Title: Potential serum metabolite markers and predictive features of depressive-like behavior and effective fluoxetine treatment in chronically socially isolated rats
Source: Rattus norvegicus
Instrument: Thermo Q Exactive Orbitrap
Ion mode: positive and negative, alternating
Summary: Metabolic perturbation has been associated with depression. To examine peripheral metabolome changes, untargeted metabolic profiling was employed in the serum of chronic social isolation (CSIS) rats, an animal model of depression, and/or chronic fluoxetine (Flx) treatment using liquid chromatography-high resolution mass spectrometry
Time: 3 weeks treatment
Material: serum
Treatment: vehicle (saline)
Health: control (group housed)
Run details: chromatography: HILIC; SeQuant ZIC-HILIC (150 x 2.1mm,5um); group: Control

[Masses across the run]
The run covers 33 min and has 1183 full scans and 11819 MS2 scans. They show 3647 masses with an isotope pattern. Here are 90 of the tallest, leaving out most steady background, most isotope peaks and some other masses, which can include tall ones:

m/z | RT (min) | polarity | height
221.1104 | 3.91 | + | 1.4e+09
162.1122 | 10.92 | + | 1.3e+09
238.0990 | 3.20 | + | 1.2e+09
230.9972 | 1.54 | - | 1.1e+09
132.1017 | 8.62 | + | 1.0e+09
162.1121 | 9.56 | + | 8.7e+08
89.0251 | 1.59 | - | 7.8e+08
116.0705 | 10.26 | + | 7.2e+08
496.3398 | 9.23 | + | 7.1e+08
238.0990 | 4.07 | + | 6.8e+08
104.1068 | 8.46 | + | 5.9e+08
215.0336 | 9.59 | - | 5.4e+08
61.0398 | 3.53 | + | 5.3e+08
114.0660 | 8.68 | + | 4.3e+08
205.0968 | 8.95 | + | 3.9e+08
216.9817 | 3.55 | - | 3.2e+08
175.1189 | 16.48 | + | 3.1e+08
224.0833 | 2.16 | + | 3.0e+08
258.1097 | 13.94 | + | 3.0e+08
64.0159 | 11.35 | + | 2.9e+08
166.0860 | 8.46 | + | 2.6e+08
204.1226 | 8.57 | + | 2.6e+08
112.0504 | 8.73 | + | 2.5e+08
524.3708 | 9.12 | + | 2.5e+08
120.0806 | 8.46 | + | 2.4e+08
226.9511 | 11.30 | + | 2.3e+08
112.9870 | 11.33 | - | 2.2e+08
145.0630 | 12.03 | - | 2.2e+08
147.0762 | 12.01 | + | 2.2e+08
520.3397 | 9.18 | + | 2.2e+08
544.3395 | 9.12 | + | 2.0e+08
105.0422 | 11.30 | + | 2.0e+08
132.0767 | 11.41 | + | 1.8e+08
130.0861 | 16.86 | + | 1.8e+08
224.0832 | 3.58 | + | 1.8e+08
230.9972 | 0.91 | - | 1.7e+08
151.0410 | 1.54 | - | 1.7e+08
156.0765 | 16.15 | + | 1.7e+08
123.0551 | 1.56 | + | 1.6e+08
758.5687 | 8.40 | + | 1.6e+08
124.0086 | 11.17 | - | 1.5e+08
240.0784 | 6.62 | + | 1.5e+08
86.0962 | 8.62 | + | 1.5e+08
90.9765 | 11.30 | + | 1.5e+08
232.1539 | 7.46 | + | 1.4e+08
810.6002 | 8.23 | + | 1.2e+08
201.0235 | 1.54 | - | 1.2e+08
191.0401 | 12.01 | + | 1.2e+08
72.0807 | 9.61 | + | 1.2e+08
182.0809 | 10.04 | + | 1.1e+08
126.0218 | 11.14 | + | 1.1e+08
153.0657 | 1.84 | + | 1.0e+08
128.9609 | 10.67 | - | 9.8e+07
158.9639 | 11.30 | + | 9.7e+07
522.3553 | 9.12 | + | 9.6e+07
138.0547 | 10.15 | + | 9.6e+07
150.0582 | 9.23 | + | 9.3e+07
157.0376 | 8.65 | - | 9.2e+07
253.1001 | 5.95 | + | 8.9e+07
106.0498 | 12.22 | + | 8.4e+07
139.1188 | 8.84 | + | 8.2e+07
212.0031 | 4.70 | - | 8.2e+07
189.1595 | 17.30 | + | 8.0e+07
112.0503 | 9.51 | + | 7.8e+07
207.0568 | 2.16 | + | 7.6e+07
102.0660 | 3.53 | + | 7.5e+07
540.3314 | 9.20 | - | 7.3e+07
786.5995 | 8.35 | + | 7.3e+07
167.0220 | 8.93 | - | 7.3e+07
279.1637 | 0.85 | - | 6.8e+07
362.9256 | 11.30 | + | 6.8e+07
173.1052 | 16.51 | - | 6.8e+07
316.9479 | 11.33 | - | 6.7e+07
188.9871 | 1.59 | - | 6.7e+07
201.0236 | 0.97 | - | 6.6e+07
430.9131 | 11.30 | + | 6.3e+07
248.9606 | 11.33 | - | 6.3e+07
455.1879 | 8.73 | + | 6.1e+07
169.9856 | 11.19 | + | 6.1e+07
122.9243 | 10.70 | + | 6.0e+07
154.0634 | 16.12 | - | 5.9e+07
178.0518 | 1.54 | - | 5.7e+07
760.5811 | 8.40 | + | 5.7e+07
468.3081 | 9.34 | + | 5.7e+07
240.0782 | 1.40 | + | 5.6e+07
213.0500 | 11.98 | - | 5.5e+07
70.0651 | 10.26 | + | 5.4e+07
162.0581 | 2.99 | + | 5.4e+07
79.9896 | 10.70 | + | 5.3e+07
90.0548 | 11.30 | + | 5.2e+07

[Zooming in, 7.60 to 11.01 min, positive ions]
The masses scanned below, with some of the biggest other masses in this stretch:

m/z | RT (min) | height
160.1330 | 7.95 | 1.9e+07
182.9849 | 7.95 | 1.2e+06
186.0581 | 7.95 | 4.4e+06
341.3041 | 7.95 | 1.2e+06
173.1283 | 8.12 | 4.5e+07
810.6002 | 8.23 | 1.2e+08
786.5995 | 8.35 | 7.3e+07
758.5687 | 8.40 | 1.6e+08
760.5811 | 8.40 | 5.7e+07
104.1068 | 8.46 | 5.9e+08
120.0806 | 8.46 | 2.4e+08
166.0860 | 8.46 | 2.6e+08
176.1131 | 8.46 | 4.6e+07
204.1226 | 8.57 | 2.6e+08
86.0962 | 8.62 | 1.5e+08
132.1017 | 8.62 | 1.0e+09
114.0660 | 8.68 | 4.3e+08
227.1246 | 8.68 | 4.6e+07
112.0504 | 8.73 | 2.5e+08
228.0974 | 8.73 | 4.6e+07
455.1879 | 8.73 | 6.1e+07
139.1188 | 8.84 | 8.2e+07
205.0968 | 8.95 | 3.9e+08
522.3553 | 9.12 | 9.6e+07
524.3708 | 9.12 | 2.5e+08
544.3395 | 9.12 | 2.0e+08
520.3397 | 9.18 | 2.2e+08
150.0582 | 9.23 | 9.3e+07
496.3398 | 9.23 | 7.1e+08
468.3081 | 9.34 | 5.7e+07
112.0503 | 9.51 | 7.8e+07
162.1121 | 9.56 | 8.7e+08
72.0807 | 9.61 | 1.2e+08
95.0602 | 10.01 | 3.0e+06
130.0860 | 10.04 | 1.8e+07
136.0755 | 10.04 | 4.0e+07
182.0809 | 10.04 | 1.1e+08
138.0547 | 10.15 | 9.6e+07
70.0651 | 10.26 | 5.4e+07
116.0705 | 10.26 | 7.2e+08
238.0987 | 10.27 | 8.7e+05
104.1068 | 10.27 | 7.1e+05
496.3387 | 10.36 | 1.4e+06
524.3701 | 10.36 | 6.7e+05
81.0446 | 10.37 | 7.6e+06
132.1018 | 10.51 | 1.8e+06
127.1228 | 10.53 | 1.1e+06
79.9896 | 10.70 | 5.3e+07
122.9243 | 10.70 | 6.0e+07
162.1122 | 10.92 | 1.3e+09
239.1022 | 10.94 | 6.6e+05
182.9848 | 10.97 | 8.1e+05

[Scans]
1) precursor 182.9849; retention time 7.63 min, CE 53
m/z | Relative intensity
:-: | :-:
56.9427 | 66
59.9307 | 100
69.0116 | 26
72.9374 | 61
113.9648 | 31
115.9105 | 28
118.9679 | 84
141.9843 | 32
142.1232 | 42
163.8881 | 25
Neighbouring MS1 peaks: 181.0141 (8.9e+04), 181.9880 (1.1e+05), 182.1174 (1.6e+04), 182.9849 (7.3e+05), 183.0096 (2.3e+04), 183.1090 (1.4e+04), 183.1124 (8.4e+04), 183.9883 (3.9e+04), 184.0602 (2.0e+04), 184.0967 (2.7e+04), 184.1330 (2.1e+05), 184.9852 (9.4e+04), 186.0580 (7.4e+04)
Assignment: Likely inorganic or metal-containing ion. Confidence 0.80.

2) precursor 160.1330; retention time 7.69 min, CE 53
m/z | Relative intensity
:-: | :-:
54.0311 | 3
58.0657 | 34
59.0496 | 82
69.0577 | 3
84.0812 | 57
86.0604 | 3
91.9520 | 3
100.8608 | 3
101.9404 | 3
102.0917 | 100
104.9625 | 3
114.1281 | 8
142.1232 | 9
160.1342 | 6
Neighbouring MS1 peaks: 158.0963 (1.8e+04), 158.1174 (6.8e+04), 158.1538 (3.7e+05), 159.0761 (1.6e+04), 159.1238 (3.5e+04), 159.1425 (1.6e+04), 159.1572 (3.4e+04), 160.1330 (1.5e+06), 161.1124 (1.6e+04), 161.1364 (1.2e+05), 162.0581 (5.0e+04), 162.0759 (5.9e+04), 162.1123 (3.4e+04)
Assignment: The ion is C8H18NO2+. Confidence 1.00.
Peak formulas, by exact mass: 160.1342 C8H18NO2+ precursor | 142.1232 C8H16NO+ loss of H2O | 114.1281 C7H16N+ loss of CH2O2 | 102.0917 C5H12NO+ loss of C3H6O | 84.0812 C5H10N+ loss of C3H8O2 | 59.0496 C3H7O+ | 58.0657 C3H8N+

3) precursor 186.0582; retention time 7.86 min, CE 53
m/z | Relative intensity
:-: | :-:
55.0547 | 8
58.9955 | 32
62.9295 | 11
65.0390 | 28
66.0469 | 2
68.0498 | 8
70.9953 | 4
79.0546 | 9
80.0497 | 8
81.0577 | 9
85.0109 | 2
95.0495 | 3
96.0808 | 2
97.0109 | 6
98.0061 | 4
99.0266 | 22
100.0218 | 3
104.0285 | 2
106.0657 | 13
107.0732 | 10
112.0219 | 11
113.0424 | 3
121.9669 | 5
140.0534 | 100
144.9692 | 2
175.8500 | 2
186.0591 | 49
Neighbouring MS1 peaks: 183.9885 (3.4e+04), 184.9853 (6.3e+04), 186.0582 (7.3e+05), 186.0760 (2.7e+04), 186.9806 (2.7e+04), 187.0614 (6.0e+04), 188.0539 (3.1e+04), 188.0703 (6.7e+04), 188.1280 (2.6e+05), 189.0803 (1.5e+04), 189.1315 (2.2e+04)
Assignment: Ion C8H12NO2S+, likely [M+H]+ of C8H11NO2S; structure open. Confidence 0.99.
Peak formulas, by exact mass: 186.0591 C8H12NO2S+ precursor | 140.0534 C7H10NS+ loss of CH2O2 | 112.0219 C5H6NS+ loss of C3H6O2 | 106.0657 C7H8N+ loss of CH4O2S | 99.0266 C5H7S+ loss of C3H5NO2 | 97.0109 C5H5S+ loss of C3H7NO2 | 80.0497 C5H6N+ | 79.0546 C6H7+ | 68.0498 C4H6N+ | 65.0390 C5H5+ | 58.9955 C2H3S+ | 55.0547 C4H7+

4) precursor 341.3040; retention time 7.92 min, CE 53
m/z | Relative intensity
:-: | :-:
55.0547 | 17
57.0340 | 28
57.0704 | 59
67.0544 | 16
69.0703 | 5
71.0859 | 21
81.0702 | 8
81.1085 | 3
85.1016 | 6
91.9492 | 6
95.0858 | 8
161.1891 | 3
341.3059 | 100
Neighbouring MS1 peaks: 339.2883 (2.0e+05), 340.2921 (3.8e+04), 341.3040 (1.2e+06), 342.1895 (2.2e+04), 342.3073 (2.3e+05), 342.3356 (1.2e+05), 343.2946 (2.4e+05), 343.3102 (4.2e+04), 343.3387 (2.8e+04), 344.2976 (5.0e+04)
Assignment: The ion is C21H41O3+. Confidence 1.00.
Peak formulas, by exact mass: 341.3059 C21H41O3+ precursor | 95.0858 C7H11+ | 85.1016 C6H13+ | 81.0702 C6H9+ | 71.0859 C5H11+ | 69.0703 C5H9+ | 67.0544 C5H7+ | 57.0704 C4H9+ | 57.0340 C3H5O+ | 55.0547 C4H7+

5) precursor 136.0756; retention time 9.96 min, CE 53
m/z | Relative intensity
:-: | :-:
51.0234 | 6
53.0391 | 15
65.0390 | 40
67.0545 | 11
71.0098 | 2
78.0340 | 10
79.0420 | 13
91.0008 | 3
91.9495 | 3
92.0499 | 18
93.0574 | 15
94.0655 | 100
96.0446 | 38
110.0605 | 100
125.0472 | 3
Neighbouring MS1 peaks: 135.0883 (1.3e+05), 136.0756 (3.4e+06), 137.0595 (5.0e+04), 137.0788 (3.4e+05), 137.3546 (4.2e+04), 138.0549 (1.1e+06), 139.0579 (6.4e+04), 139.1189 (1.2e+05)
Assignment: The ion is C8H10NO+. Possibly formed in the source. Confidence 1.00.
Peak formulas, by exact mass: 110.0605 C6H8NO+ loss of C2H2 | 96.0446 C5H6NO+ loss of C3H4 | 94.0655 C6H8N+ loss of C2H2O | 93.0574 C6H7N+• | 92.0499 C6H6N+ loss of C2H4O | 79.0420 C5H5N+• | 78.0340 C5H4N+ loss of C3H6O | 67.0545 C5H7+ loss of C3H3NO | 65.0390 C5H5+ loss of C3H5NO | 53.0391 C4H5+ loss of C4H5NO | 51.0234 C4H3+ loss of C4H7NO

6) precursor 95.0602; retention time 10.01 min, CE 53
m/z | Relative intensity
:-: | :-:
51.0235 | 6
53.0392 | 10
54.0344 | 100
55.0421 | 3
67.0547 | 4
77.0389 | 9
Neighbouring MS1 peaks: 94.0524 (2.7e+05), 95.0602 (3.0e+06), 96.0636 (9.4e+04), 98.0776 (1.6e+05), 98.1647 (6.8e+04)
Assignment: The ion is C5H7N2+. Confidence 0.98.
Peak formulas, by exact mass: 54.0344 C3H4N+ loss of C2H3N | 53.0392 C4H5+ loss of CH2N2 | 51.0235 C4H3+ loss of CH4N2

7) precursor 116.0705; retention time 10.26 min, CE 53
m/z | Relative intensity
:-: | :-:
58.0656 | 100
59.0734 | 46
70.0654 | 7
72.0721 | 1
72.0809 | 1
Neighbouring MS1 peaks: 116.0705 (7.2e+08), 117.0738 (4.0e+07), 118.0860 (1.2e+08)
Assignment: The ion is C5H10NO2+. Confidence 1.00.
Peak formulas, by exact mass: 70.0654 C4H8N+ loss of CH2O2 | 58.0656 C3H8N+ loss of C2H2O2
Candidates for C5H10NO2 [M]+, with the chance of each: C[N+](C)(C)C(=O)C=O (in silico): 0.09 | C[N+](C)(C)C1OC1=O (in silico): 0.03 | none of these: 0.88

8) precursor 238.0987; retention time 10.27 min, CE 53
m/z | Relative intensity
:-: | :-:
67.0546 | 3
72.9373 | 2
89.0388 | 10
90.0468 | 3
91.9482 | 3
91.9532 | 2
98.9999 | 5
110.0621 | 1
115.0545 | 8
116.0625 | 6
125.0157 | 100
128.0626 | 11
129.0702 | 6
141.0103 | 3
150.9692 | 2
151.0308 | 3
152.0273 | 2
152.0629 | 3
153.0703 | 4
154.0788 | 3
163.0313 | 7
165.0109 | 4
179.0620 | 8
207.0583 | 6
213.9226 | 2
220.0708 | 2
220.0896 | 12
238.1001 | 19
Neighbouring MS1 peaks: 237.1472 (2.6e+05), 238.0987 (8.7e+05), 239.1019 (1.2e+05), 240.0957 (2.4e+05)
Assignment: C13H16ClNO, [M+H]+: Ketamine or an isomer (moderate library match). CNC1(c2ccccc2Cl)CCCCC1=O.
Peak formulas, by exact mass: 238.1001 C13H17ClNO+ precursor | 165.0109 C9H6ClO+ loss of C4H11N | 163.0313 C10H8Cl+ loss of C3H9NO | 152.0273 C8H7ClN+ loss of C5H10O | 151.0308 C9H8Cl+ loss of C4H9NO | 141.0103 C7H6ClO+ loss of C6H11N | 129.0702 C10H9+ | 128.0626 C10H8+• | 125.0157 C7H6Cl+ | 115.0545 C9H7+ | 98.9999 C5H4Cl+ | 89.0388 C7H5+ | 67.0546 C5H7+

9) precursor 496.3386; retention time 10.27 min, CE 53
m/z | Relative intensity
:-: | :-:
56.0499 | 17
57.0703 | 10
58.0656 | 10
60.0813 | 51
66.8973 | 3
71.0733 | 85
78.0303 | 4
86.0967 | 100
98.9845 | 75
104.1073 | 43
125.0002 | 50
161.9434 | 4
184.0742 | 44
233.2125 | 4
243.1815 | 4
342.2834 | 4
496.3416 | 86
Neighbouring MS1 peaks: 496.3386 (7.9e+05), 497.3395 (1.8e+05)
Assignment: [M+H]+ of LPC 16:0, C24H50NO7P (rule-based lipid annotation).
Peak formulas, by exact mass: 496.3416 C24H51NO7P+ precursor | 184.0742 C5H15NO4P+ | 125.0002 C2H6O4P+ | 104.1073 C5H14NO+ | 98.9845 H4O4P+ | 86.0967 C5H12N+ | 60.0813 C3H10N+ | 58.0656 C3H8N+ | 57.0703 C4H9+ | 56.0499 C3H6N+

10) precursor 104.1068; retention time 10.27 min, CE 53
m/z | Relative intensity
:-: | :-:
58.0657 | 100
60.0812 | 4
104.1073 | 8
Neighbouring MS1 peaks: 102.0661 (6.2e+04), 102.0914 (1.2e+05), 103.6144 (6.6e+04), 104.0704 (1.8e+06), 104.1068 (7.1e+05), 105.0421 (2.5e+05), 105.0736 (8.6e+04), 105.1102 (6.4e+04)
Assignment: The ion is C5H14NO+. Possibly formed in the source. Confidence 1.00.
Peak formulas, by exact mass: 104.1073 C5H14NO+ precursor | 58.0657 C3H8N+ loss of C2H6O

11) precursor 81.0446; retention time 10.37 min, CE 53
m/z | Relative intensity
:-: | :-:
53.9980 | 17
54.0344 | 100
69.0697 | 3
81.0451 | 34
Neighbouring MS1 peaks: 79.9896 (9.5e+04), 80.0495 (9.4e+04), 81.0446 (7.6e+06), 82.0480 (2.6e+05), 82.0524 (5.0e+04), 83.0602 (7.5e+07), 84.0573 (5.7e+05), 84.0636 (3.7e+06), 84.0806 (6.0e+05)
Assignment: Ion C4H5N2+, likely [M+H]+ of C4H4N2; structure open. Confidence 0.95.
Peak formulas, by exact mass: 81.0451 C4H5N2+ precursor | 54.0344 C3H4N+ loss of HCN

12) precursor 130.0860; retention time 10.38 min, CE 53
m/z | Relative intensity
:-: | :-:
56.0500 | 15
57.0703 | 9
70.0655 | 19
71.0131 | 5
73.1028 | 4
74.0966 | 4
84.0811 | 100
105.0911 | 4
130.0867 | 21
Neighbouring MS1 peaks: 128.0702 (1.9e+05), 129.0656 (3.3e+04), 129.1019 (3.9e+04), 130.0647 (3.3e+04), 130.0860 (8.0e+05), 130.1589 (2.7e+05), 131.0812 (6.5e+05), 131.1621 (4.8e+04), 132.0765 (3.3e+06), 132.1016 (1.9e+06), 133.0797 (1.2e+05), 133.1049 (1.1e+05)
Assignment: Ion C6H12NO2+, likely [M+H]+ of C6H11NO2; structure open. Confidence 0.97.
Peak formulas, by exact mass: 130.0867 C6H12NO2+ precursor | 84.0811 C5H10N+ loss of CH2O2 | 71.0131 C3H3O2+ loss of C3H9N | 70.0655 C4H8N+ loss of C2H4O2 | 57.0703 C4H9+ loss of C2H3NO2 | 56.0500 C3H6N+ loss of C3H6O2
Candidates for C6H11NO2 [M+H]+, with the chance of each: Pipecolic acid, O=C(O)C1CCCCN1: 0.17 | 2-iminohexanoic acid, CCCCC(=N)C(=O)O: 0.04 | none of these: 0.79

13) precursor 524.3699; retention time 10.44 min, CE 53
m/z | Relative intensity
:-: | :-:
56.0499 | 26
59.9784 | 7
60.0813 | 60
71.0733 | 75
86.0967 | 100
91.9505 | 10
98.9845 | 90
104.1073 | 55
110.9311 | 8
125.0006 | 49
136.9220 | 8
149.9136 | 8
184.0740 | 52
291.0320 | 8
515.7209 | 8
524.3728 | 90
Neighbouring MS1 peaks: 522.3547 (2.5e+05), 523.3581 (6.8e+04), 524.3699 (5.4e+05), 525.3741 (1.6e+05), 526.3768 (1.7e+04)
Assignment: lysophosphatidylcholine; LPC 18:0; C26H54NO7P; [M+H]+. The spectrum gives chain length, not branching or attachment site.
Peak formulas, by exact mass: 524.3728 C26H55NO7P+ precursor | 184.0740 C5H15NO4P+ | 125.0006 C2H6O4P+ | 104.1073 C5H14NO+ | 98.9845 H4O4P+ | 86.0967 C5H12N+ | 60.0813 C3H10N+ | 56.0499 C3H6N+

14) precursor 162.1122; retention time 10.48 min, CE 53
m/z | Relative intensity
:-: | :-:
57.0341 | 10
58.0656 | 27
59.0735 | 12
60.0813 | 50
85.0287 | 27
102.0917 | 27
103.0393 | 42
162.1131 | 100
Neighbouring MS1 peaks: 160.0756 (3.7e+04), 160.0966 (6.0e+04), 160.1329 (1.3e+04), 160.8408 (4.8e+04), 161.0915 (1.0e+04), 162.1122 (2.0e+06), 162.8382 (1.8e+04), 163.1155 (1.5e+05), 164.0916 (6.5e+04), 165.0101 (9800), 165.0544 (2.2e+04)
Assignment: The ion is C7H16NO3+. Confidence 1.00.
Peak formulas, by exact mass: 162.1131 C7H16NO3+ precursor | 103.0393 C4H7O3+ loss of C3H9N | 102.0917 C5H12NO+ loss of C2H4O2 | 85.0287 C4H5O2+ | 60.0813 C3H10N+ | 58.0656 C3H8N+ | 57.0341 C3H5O+

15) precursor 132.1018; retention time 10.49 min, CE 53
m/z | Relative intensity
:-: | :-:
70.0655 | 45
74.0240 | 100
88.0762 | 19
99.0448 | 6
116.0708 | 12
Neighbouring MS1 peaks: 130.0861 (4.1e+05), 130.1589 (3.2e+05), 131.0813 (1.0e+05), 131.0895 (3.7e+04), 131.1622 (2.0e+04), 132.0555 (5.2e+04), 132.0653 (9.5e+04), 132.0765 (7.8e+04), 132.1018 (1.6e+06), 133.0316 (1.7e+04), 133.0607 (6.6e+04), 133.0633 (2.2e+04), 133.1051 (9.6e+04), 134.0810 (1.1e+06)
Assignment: Ion C6H14NO2+, likely [M+H]+ of C6H13NO2; structure open. Confidence 0.96.
Peak formulas, by exact mass: 116.0708 C5H10NO2+ loss of CH4 | 88.0762 C4H10NO+ loss of C2H4O | 74.0240 C2H4NO2+ loss of C4H10 | 70.0655 C4H8N+ loss of C2H6O2
Candidates for C6H13NO2 [M+H]+, with the chance of each: Leucine, CC(C)CC(N)C(=O)O: 0.15 | none of these: 0.85

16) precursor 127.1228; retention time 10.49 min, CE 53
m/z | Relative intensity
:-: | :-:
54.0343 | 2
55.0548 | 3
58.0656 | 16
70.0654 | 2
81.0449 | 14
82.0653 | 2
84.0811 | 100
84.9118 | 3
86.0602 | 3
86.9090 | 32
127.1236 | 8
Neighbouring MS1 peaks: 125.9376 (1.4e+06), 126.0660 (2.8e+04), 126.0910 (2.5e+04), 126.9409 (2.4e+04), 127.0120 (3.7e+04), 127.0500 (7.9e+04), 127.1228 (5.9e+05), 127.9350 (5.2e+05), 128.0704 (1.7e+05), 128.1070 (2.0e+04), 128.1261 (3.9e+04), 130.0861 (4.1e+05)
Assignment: Ion C7H15N2+, likely [M+H]+ of C7H14N2; structure open. Confidence 0.71.
Peak formulas, by exact mass: 127.1236 C7H15N2+ precursor | 84.0811 C5H10N+ loss of C2H5N | 58.0656 C3H8N+ loss of C4H7N

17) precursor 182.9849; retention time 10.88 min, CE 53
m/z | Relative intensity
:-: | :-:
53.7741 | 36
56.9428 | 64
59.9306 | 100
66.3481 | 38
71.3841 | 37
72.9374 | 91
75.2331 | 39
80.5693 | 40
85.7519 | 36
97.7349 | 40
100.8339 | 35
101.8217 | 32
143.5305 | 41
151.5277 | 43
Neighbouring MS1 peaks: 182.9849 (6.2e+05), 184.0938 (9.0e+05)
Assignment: Likely inorganic or metal-containing ion. This scan alone may not settle the call. Confidence 0.78.

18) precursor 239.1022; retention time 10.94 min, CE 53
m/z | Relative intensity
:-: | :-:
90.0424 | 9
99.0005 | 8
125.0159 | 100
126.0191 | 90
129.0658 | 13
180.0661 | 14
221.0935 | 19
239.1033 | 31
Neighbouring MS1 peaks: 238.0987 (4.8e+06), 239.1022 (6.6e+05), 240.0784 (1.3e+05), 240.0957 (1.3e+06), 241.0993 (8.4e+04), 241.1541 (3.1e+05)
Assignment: The ion is C13H17ClNO+. The selected precursor is its M+1 isotope peak.

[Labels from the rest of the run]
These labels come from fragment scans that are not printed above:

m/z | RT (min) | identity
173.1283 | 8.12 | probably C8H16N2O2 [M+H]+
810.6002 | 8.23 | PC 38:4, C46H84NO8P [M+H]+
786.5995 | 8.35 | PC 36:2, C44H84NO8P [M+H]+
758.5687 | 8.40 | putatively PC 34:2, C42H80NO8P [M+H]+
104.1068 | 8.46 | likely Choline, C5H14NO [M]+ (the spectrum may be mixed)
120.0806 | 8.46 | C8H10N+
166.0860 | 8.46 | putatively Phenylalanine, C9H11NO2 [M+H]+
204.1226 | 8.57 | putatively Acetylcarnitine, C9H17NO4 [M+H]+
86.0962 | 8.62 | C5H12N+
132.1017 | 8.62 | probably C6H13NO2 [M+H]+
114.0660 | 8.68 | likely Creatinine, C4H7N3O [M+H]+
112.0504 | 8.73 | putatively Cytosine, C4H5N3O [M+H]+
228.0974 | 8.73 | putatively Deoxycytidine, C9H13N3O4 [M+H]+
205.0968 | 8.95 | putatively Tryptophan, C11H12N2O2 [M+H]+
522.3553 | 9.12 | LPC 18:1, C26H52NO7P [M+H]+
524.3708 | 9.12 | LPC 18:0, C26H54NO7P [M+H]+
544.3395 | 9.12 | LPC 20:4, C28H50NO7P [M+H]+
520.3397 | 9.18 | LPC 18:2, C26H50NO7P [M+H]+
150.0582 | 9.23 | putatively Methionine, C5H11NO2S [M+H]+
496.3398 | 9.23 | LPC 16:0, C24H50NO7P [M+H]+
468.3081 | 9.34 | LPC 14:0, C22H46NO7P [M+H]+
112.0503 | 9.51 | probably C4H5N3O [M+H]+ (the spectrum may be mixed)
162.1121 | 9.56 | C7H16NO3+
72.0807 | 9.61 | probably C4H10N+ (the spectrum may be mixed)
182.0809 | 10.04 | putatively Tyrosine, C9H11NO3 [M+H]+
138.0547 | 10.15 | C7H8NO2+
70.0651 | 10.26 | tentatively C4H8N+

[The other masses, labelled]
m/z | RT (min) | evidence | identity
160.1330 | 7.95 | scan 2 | C8H18NO2+
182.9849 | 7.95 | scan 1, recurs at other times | probably an inorganic or metal-containing ion (perhaps background, or a peak's tail)
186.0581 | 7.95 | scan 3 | probably C8H11NO2S [M+H]+
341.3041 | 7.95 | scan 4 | C21H41O3+
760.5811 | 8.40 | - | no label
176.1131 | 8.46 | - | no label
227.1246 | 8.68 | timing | probably [2M+H]+ of the molecule that gives 114.0660 (likely Creatinine)
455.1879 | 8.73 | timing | probably [2M+H]+ of the molecule that gives 228.0974 (putatively Deoxycytidine)
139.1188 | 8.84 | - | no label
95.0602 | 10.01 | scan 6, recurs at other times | C5H7N2+ (perhaps background, or a peak's tail)
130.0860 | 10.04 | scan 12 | probably C6H11NO2 [M+H]+
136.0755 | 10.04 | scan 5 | C8H10NO+
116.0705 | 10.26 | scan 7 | C5H10NO2+
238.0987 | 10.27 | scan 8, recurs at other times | tentatively Ketamine or an isomer, C13H16ClNO [M+H]+ (perhaps background, or a peak's tail)
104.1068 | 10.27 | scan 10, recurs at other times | C5H14NO+ (perhaps background, or a peak's tail)
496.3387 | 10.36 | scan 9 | LPC 16:0, C24H50NO7P [M+H]+
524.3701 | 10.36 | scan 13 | LPC 18:0, C26H54NO7P [M+H]+
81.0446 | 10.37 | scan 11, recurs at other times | probably C4H4N2 [M+H]+ (perhaps background, or a peak's tail)
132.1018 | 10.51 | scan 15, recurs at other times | probably C6H13NO2 [M+H]+ (perhaps background, or a peak's tail)
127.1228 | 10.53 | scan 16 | probably C7H14N2 [M+H]+
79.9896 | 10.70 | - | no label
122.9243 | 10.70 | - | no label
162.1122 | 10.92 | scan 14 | C7H16NO3+
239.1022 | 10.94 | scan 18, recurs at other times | perhaps an isotope peak of C13H17ClNO+ (perhaps background, or a peak's tail)
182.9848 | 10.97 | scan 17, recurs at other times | probably an inorganic or metal-containing ion (perhaps background, or a peak's tail)

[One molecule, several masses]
- At 8.68 min, 2 masses probably come from one molecule, likely Creatinine (C4H7N3O): 114.0660 [M+H]+ and 227.1246 [2M+H]+.
- At 8.73 min, 2 masses probably come from one molecule, putatively Deoxycytidine (C9H13N3O4): 228.0974 [M+H]+ and 455.1879 [2M+H]+.